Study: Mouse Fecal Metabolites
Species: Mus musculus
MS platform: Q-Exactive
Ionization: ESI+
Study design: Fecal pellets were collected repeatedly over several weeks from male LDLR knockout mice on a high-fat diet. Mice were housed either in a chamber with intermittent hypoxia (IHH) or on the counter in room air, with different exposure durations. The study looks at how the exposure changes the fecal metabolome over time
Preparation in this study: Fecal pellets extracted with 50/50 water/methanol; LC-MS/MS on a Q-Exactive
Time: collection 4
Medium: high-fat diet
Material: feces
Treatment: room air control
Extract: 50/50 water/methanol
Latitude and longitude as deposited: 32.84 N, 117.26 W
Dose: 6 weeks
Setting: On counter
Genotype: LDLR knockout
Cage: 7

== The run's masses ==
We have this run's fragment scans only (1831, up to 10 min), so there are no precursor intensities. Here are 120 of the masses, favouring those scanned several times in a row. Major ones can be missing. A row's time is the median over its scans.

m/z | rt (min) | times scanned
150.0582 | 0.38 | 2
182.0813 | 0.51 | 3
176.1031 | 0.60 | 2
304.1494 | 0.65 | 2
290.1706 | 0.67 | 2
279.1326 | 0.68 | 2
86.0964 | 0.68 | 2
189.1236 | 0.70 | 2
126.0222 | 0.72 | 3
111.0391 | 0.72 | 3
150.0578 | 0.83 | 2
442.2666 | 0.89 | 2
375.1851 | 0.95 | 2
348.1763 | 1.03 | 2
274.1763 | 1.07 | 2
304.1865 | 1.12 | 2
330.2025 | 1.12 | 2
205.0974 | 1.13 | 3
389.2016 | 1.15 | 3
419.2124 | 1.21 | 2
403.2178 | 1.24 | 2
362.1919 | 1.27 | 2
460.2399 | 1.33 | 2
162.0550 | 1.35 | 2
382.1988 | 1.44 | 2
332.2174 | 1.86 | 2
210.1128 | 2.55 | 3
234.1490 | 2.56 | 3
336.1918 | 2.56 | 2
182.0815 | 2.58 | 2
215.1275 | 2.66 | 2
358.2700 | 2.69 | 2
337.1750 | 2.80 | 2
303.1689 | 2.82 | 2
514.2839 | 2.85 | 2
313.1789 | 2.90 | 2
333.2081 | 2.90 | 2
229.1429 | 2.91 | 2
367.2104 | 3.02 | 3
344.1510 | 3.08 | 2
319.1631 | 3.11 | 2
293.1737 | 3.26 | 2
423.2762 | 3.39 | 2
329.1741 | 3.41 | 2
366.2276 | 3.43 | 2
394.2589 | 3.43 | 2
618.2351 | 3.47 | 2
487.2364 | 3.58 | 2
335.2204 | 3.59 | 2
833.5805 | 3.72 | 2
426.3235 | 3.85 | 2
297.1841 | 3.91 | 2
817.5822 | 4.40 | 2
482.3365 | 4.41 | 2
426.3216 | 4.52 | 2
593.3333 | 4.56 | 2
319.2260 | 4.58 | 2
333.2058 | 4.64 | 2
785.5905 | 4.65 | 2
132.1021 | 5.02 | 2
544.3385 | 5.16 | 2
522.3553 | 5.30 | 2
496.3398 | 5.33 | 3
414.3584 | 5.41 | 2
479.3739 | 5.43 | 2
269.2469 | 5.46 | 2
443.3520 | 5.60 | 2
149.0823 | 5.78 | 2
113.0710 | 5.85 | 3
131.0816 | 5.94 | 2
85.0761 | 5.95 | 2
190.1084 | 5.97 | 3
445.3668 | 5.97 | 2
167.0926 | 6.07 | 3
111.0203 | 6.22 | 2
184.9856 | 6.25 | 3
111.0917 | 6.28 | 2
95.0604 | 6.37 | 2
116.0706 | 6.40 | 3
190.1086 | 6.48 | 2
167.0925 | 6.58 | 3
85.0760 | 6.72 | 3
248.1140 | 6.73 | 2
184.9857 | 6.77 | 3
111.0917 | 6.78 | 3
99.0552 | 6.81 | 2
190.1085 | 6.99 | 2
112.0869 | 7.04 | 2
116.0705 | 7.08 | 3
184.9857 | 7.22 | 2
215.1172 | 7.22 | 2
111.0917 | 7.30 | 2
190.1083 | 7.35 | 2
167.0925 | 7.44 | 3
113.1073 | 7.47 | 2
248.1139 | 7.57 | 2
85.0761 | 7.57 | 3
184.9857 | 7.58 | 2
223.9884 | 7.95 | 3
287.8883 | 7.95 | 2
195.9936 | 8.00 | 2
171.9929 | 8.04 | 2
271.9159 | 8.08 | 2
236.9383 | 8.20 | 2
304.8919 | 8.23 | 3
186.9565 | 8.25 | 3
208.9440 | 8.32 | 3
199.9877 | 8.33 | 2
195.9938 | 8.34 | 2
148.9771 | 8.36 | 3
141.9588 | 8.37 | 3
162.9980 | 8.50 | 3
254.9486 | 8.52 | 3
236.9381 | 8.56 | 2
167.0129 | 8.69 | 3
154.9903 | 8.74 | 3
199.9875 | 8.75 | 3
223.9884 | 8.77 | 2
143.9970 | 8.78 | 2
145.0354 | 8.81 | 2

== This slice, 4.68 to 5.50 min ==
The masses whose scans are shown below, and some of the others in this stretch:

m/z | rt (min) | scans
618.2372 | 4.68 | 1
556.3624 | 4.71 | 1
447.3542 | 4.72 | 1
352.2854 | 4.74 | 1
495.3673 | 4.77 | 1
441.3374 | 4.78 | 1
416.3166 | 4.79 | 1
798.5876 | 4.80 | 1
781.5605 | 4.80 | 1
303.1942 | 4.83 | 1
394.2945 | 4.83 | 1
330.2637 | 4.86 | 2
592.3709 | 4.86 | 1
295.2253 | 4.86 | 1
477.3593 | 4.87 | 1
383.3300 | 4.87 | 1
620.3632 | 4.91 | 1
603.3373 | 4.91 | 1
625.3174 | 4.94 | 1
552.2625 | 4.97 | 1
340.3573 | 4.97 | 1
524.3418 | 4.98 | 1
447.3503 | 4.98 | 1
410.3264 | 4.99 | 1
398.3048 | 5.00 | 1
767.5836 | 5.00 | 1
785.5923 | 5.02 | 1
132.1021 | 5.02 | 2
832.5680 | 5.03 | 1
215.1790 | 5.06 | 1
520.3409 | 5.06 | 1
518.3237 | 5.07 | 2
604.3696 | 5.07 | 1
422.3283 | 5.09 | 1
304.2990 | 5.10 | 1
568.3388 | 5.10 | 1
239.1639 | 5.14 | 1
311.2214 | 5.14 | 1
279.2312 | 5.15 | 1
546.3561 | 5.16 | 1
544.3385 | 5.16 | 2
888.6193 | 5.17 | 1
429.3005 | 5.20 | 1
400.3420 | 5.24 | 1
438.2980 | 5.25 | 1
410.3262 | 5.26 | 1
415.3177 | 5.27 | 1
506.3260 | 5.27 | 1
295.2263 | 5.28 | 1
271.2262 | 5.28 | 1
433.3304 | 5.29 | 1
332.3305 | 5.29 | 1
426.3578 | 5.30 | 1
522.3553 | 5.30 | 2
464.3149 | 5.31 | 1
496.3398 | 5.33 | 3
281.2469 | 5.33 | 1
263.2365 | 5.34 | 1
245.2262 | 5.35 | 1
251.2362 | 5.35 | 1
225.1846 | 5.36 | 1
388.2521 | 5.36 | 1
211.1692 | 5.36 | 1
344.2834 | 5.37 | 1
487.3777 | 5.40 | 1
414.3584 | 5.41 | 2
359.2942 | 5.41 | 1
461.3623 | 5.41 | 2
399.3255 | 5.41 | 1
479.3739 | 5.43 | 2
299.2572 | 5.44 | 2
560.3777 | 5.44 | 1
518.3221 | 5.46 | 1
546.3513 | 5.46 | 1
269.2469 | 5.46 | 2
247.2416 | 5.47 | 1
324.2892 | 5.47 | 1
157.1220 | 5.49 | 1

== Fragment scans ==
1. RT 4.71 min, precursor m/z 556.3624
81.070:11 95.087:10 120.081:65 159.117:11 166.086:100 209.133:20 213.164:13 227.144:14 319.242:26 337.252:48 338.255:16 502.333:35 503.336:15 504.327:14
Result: Phe-CA, C33H49NO6, [M+H]+, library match (level 2). SMILES CC(CCC(=O)NC(Cc1ccccc1)C(=O)O)C1CCC2C3C(O)CC4CC(O)CCC4(C)C3CC(O)C12C Alternative with the same formula: Phe-gMCA (CC(CCC(=O)NC(Cc1ccccc1)C(=O)O)C1CCC2C3C(O)C(O)C4CC(O)CCC4(C)C3CCC12C).

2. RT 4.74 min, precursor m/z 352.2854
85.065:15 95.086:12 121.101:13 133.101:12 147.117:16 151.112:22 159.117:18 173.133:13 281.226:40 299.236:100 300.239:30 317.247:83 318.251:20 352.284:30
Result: Assigned product ions: 317.247 C21H33O2+, 299.236 C21H31O+, 281.226 C21H29+. Ion formula C21H38NO3+; adduct and structure open. (p = 1.00) Class: Steroids and steroid derivatives.

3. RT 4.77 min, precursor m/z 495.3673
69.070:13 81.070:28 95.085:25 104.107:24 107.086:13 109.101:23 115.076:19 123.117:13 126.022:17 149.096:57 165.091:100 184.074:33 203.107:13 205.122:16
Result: By mass alone: 109.101 C8H13+, 104.107 C5H14NO+, 95.085 C7H11+, 81.070 C6H9+, 69.070 C5H9+. Possible markers: 104.107 (choline).

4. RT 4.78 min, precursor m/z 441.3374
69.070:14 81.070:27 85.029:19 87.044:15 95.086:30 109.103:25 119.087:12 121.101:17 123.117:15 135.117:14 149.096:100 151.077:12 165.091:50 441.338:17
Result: Assigned ions: 165.091 C10H13O2+, 149.096 C10H13O+, 95.086 C7H11+, 81.070 C6H9+. Ion formula C29H45O3+; adduct and structure open. (p = 1.00).
Candidates, with the chance of each: 13'-hydroxy-alpha-tocotrienol, CC(=CCCC(C)=CCCC(C)=CCCC1(C)CCc2c(C)c(O)c(C)c(C)c2O1)CO as [M+H]+ (0.10); CC(C)C1=C2C3CCC4C(C)(CCC5C(C)(C)C(O)CCC54C)C3CCC2(C=O)CC1=O as [M+H]+ (0.06); CC(=CCCC(C)=CCCC(C)=CCCC(C)(O)CCc1c(C)c(O)c(C)c(C)c1O)CO as [M+H-H2O]+ (0.04); CC1C(=O)CCC2C3(C)CCC4CC5CC(C)(C)CCC5(C)CC4(C)C3C(=O)CC12C=O as [M+H]+ (0.03); not listed (0.77)

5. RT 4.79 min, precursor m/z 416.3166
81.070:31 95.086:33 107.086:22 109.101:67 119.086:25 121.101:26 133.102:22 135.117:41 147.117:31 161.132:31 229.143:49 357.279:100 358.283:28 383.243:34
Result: Ion formula C26H42NO3+; adduct and structure open. (p = 0.96) Class: Steroids and steroid derivatives.

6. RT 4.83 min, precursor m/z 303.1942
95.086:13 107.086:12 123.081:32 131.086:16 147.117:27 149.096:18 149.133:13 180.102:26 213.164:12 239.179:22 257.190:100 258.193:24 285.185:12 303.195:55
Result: Assigned product ions: 257.190 C18H25O+, 239.179 C18H23+, 149.096 C10H13O+, 147.117 C11H15+, 131.086 C10H11+, 123.081 C8H11O+. C19H27O3+; most likely C19H26O3 as [M+H]+. No structure assigned. (p = 0.93).
Candidates for C19H26O3 [M+H]+, with the chance of each: CC12CCCC3(OC1=O)C2CCC12CC(=O)C(CCC13C)C2 (0.13); CC12CCCC3(COC1=O)C1CCC4CC1(CCC23)CC4=O (0.11); not listed (0.76)

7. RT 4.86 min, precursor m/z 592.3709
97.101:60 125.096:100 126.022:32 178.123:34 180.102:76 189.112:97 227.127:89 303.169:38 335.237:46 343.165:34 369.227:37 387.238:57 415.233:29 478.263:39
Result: Ion formula C29H54NO11+; adduct and structure open. (p = 1.00)

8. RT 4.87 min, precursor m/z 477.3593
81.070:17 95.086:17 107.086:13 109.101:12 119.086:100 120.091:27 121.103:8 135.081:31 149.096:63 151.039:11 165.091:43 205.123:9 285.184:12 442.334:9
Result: Assigned ions: 165.091 C10H13O2+, 149.096 C10H13O+, 119.086 C9H11+. C29H49O5+; most likely C29H48O5 as [M+H]+. No structure assigned. (p = 0.77).
Candidates for C29H48O5 [M+H]+, with the chance of each: CC1=C(C)C(=O)C(CCC(C)(O)CCCC(C)CCCC(C)CCCC(C)C(=O)O)=C(C)C1=O (0.11); Cc1c(C)c2c(c(C)c1O)CCC(C)(CCCC(C)CCCC(C)(O)CCCC(C)C(=O)O)O2 (in silico) (0.07); not listed (0.82)

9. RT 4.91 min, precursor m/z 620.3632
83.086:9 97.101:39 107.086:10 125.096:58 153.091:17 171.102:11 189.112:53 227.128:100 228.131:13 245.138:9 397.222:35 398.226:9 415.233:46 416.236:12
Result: Best ion formula, uncertain: C30H54NO12+.

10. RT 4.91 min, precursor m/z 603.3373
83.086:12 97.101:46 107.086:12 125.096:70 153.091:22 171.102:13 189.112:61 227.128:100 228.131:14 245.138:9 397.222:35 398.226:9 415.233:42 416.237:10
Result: Best ion formula, uncertain: C30H51O12+.

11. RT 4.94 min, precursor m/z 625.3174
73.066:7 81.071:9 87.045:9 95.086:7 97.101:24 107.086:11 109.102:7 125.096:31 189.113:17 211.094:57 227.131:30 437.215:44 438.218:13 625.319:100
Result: Best ion formula, uncertain: C30H50NaO12+.

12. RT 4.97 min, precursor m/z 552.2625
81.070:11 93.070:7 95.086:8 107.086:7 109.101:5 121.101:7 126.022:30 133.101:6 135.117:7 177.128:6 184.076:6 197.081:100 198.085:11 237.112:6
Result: Formula candidates: C28H42NO8S+ 0.12. By mass alone: 135.117 C10H15+, 121.101 C9H13+, 107.086 C8H11+, 95.086 C7H11+, 81.070 C6H9+.

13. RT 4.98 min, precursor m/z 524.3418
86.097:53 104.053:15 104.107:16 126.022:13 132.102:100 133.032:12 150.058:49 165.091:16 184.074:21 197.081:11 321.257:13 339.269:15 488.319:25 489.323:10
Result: C29H50NO5S+; most likely C29H49NO5S as [M+H]+. No structure assigned. (p = 0.96) Class: Steroids and steroid derivatives.

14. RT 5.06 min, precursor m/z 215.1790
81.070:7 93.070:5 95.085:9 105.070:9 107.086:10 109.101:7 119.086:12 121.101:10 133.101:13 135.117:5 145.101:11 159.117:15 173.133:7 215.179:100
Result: Assigned ions: 159.117 C12H15+, 133.101 C10H13+, 119.086 C9H11+. Ion formula C16H23+; adduct and structure open. (p = 1.00)

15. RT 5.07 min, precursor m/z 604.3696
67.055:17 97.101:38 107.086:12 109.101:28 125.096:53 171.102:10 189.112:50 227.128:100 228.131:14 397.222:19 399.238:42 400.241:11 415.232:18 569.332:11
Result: Best ion formula, uncertain: C30H54NO11+.

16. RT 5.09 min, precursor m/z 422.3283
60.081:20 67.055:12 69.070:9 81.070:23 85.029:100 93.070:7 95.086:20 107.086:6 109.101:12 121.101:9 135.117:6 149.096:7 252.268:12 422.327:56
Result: Ion formula C25H44NO4+; adduct and structure open. (p = 1.00) Class: Fatty Acyls.

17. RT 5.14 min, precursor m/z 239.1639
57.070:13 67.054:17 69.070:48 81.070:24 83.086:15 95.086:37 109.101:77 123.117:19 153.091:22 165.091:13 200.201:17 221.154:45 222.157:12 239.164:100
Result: Ion formula C14H23O3+; adduct and structure open. (p = 1.00)

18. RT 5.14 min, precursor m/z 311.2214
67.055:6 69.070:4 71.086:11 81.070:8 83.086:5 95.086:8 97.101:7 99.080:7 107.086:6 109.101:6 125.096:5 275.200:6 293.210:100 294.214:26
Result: Ion formula C18H31O4+; adduct and structure open. (p = 1.00)

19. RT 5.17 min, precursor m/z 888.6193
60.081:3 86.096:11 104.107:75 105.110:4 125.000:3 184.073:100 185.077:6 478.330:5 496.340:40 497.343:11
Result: By mass alone: 104.107 C5H14NO+, 86.096 C5H12N+. Possible markers: 104.107 (choline).

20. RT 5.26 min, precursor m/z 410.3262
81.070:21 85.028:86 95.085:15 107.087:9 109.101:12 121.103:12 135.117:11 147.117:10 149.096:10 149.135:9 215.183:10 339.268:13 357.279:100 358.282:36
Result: Likely ChenoDeoxyCholic acid, CC(CCC(=O)O)C1CCC2C3C(O)CC4CC(O)CCC4(C)C3CCC12C or a close isomer (C24H40O4, [M+NH4]+). (p = 0.80) Class: Steroids and steroid derivatives.

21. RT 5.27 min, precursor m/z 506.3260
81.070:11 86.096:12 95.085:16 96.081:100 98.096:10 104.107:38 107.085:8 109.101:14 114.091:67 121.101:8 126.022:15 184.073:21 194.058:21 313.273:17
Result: Best ion formula, uncertain: C29H48NO4S+. This scan alone may not settle the call. (p = 0.79).
Candidates for C29H51NO6S [M+H-2H2O]+, with the chance of each: 3alpha,7alpha-dihydroxy-5beta-cholestan-26-oyl taurine, CC(CCCC(C)C1CCC2C3C(O)CC4CC(O)CCC4(C)C3CCC12C)C(=O)NCCS(=O)(=O)O (0.28); not listed (0.72)

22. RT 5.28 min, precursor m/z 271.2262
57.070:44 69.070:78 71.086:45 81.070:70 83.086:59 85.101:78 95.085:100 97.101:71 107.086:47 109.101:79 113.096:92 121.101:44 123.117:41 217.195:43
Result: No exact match. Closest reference: FA 18:2;O ([M+H]+ 297.2424), shifted by -26.0157 (-C2H2). 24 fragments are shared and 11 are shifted. Formula C16H30O3, [M+H]+. Probably C2H2 fewer; the site is not known. The link is tentative.

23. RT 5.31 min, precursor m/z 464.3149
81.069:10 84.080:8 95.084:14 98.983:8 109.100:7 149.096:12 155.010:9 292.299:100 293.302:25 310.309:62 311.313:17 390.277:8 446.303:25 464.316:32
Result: C23H47NO6P+; most likely C23H46NO6P as [M+H]+. No structure assigned. (p = 0.95). Class: Glycerophospholipids.
Candidates for C23H46NO6P [M+H]+, with the chance of each: CCCCCC=CCC=CCCCCCCCCNCCOP(=O)(O)OCC(O)CO (in silico) (0.13); not listed (0.87)

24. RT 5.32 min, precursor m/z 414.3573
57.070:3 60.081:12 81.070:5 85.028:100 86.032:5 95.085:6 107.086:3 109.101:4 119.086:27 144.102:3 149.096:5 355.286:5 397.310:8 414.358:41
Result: Peaks explained: 119.086 C9H11+, 85.028 C4H5O2+. Lipid: CAR 17:0 (C24H47NO4, [M+H]+). Branching and the place of the chain on the backbone are not determined.

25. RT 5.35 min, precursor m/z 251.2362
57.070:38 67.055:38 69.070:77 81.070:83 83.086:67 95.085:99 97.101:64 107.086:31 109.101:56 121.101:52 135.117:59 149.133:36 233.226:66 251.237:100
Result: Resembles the [M+H-H2O]+ spectrum of FA 16:1 (m/z 237.2213); the precursor differs by +CH2. (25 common, 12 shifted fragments) Ion formula C17H31O+. Suggests one more CH2 (methylated form or homolog).

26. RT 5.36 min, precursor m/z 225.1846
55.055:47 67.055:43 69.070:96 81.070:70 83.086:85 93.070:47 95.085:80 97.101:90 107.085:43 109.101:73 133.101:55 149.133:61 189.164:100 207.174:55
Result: Fragment formulas: 189.164 C14H21+, 97.101 C7H13+, 83.086 C6H11+, 69.070 C5H9+. Ion formula C14H25O2+; adduct and structure open. (p = 1.00)

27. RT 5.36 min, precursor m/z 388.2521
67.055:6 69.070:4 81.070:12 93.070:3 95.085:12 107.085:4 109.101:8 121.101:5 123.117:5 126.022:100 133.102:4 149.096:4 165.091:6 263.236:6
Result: C20H37NO4S, seen as [M+H]+: FA 18:2 amide of taurine. The chain is known only by its carbons and double bonds. Compound class: N-acyl amide.

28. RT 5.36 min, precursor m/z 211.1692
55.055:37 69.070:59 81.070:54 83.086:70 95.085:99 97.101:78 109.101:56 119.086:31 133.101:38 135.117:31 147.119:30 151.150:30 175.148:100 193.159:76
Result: Losses from the precursor: H2O to 193.159, 2 H2O to 175.148. By mass alone: 109.101 C8H13+, 97.101 C7H13+, 95.085 C7H11+, 83.086 C6H11+, 69.070 C5H9+.

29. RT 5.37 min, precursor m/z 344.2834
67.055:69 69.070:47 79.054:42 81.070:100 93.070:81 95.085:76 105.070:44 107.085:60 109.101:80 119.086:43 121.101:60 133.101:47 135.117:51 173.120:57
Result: By mass alone: 109.101 C8H13+, 95.085 C7H11+, 93.070 C7H9+, 81.070 C6H9+, 67.055 C5H7+.

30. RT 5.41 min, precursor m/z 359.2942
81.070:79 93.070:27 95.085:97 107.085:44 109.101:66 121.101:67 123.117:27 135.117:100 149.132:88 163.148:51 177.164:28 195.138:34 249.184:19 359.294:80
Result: Ion formula C24H39O2+; adduct and structure open. (p = 1.00) Class: Steroids and steroid derivatives.

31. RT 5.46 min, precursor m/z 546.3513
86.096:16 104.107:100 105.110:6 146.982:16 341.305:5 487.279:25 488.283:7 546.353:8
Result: Lipid LPC 18:0 (C26H54NO7P, [M+Na]+), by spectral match. Branching and the place of the chain on the backbone are not determined. (lysophosphatidylcholine)

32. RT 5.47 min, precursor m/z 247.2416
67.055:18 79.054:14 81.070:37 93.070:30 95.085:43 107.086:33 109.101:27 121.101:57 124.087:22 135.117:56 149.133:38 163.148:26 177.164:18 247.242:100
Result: Ion formula C18H31+; adduct and structure open. (p = 1.00)

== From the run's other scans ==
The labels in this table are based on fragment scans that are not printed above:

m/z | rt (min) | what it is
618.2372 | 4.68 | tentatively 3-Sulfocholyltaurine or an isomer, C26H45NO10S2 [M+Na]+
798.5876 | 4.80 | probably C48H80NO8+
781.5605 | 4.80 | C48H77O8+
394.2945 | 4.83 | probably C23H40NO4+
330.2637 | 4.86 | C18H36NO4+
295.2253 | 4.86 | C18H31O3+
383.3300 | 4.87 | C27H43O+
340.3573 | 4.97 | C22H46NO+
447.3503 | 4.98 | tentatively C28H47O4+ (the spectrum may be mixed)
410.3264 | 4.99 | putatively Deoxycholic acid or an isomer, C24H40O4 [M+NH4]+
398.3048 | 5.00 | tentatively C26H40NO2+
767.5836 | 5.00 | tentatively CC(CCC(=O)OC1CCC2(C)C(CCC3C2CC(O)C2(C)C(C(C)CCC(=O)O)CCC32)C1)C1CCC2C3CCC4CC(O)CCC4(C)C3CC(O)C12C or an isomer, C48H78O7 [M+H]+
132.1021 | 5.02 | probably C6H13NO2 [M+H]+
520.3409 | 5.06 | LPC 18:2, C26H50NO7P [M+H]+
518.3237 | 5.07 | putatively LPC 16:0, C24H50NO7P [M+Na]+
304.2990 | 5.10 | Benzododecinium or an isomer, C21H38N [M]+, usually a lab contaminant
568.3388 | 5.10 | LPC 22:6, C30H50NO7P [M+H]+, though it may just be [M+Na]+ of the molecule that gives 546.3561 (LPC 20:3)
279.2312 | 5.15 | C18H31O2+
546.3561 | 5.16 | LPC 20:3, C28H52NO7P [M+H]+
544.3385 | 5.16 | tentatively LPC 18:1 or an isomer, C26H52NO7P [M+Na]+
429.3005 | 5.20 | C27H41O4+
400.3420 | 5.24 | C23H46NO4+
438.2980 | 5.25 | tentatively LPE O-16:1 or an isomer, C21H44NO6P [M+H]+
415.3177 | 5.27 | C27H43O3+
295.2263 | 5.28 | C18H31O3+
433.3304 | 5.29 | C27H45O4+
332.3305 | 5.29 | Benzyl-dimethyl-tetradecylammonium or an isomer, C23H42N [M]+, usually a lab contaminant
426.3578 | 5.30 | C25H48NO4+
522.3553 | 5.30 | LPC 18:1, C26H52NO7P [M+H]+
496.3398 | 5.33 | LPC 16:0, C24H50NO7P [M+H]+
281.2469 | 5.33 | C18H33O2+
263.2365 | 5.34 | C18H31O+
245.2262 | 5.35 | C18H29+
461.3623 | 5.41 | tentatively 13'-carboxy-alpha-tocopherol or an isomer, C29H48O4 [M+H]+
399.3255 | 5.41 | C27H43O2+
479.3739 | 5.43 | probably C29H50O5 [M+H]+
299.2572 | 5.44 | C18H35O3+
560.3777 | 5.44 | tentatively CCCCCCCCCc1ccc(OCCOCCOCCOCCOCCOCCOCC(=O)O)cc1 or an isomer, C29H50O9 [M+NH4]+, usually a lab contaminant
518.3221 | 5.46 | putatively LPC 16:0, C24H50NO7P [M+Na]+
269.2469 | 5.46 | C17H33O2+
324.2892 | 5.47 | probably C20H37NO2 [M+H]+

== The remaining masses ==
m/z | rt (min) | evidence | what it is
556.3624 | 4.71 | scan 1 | putatively Phe-CA or an isomer, C33H49NO6 [M+H]+
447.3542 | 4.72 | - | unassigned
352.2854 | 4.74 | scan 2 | C21H38NO3+
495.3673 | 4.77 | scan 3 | unassigned
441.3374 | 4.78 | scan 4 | C29H45O3+
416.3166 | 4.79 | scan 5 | C26H42NO3+
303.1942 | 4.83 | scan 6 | probably C19H26O3 [M+H]+
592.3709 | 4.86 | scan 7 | C29H54NO11+
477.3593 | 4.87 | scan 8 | probably C29H48O5 [M+H]+
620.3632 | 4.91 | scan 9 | tentatively C30H54NO12+
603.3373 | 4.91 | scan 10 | tentatively C30H51O12+
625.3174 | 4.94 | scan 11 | tentatively C30H50NaO12+
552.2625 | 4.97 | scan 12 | unassigned
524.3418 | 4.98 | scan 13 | probably C29H49NO5S [M+H]+
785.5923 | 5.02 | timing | probably [2M+H]+ of the molecule that gives 410.3264 (putatively Deoxycholic acid or an isomer)
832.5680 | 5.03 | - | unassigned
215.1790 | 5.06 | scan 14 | C16H23+
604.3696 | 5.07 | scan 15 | tentatively C30H54NO11+
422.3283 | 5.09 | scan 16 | C25H44NO4+
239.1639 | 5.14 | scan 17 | C14H23O3+
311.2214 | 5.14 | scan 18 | C18H31O4+
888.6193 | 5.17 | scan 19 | unassigned
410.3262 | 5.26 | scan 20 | likely ChenoDeoxyCholic acid or an isomer, C24H40O4 [M+NH4]+
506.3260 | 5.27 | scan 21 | tentatively C29H48NO4S+
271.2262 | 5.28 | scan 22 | probably C16H30O3 [M+H]+
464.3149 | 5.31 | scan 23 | probably C23H46NO6P [M+H]+
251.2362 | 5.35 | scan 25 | C17H31O+
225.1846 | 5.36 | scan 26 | C14H25O2+
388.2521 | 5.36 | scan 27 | putatively FA 18:2 amide of taurine, C20H37NO4S [M+H]+
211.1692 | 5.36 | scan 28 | unassigned
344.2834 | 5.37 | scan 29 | unassigned
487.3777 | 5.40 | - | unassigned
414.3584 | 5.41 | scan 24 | CAR 17:0, C24H47NO4 [M+H]+
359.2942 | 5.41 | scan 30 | C24H39O2+
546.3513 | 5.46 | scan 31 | putatively LPC 18:0, C26H54NO7P [M+Na]+
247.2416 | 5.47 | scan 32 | C18H31+
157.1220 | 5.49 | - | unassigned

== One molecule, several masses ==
- At 4.99 min, 2 masses probably come from one molecule, putatively Deoxycholic acid or an isomer (C24H40O4): 410.3264 [M+NH4]+ and 785.5923 [2M+H]+.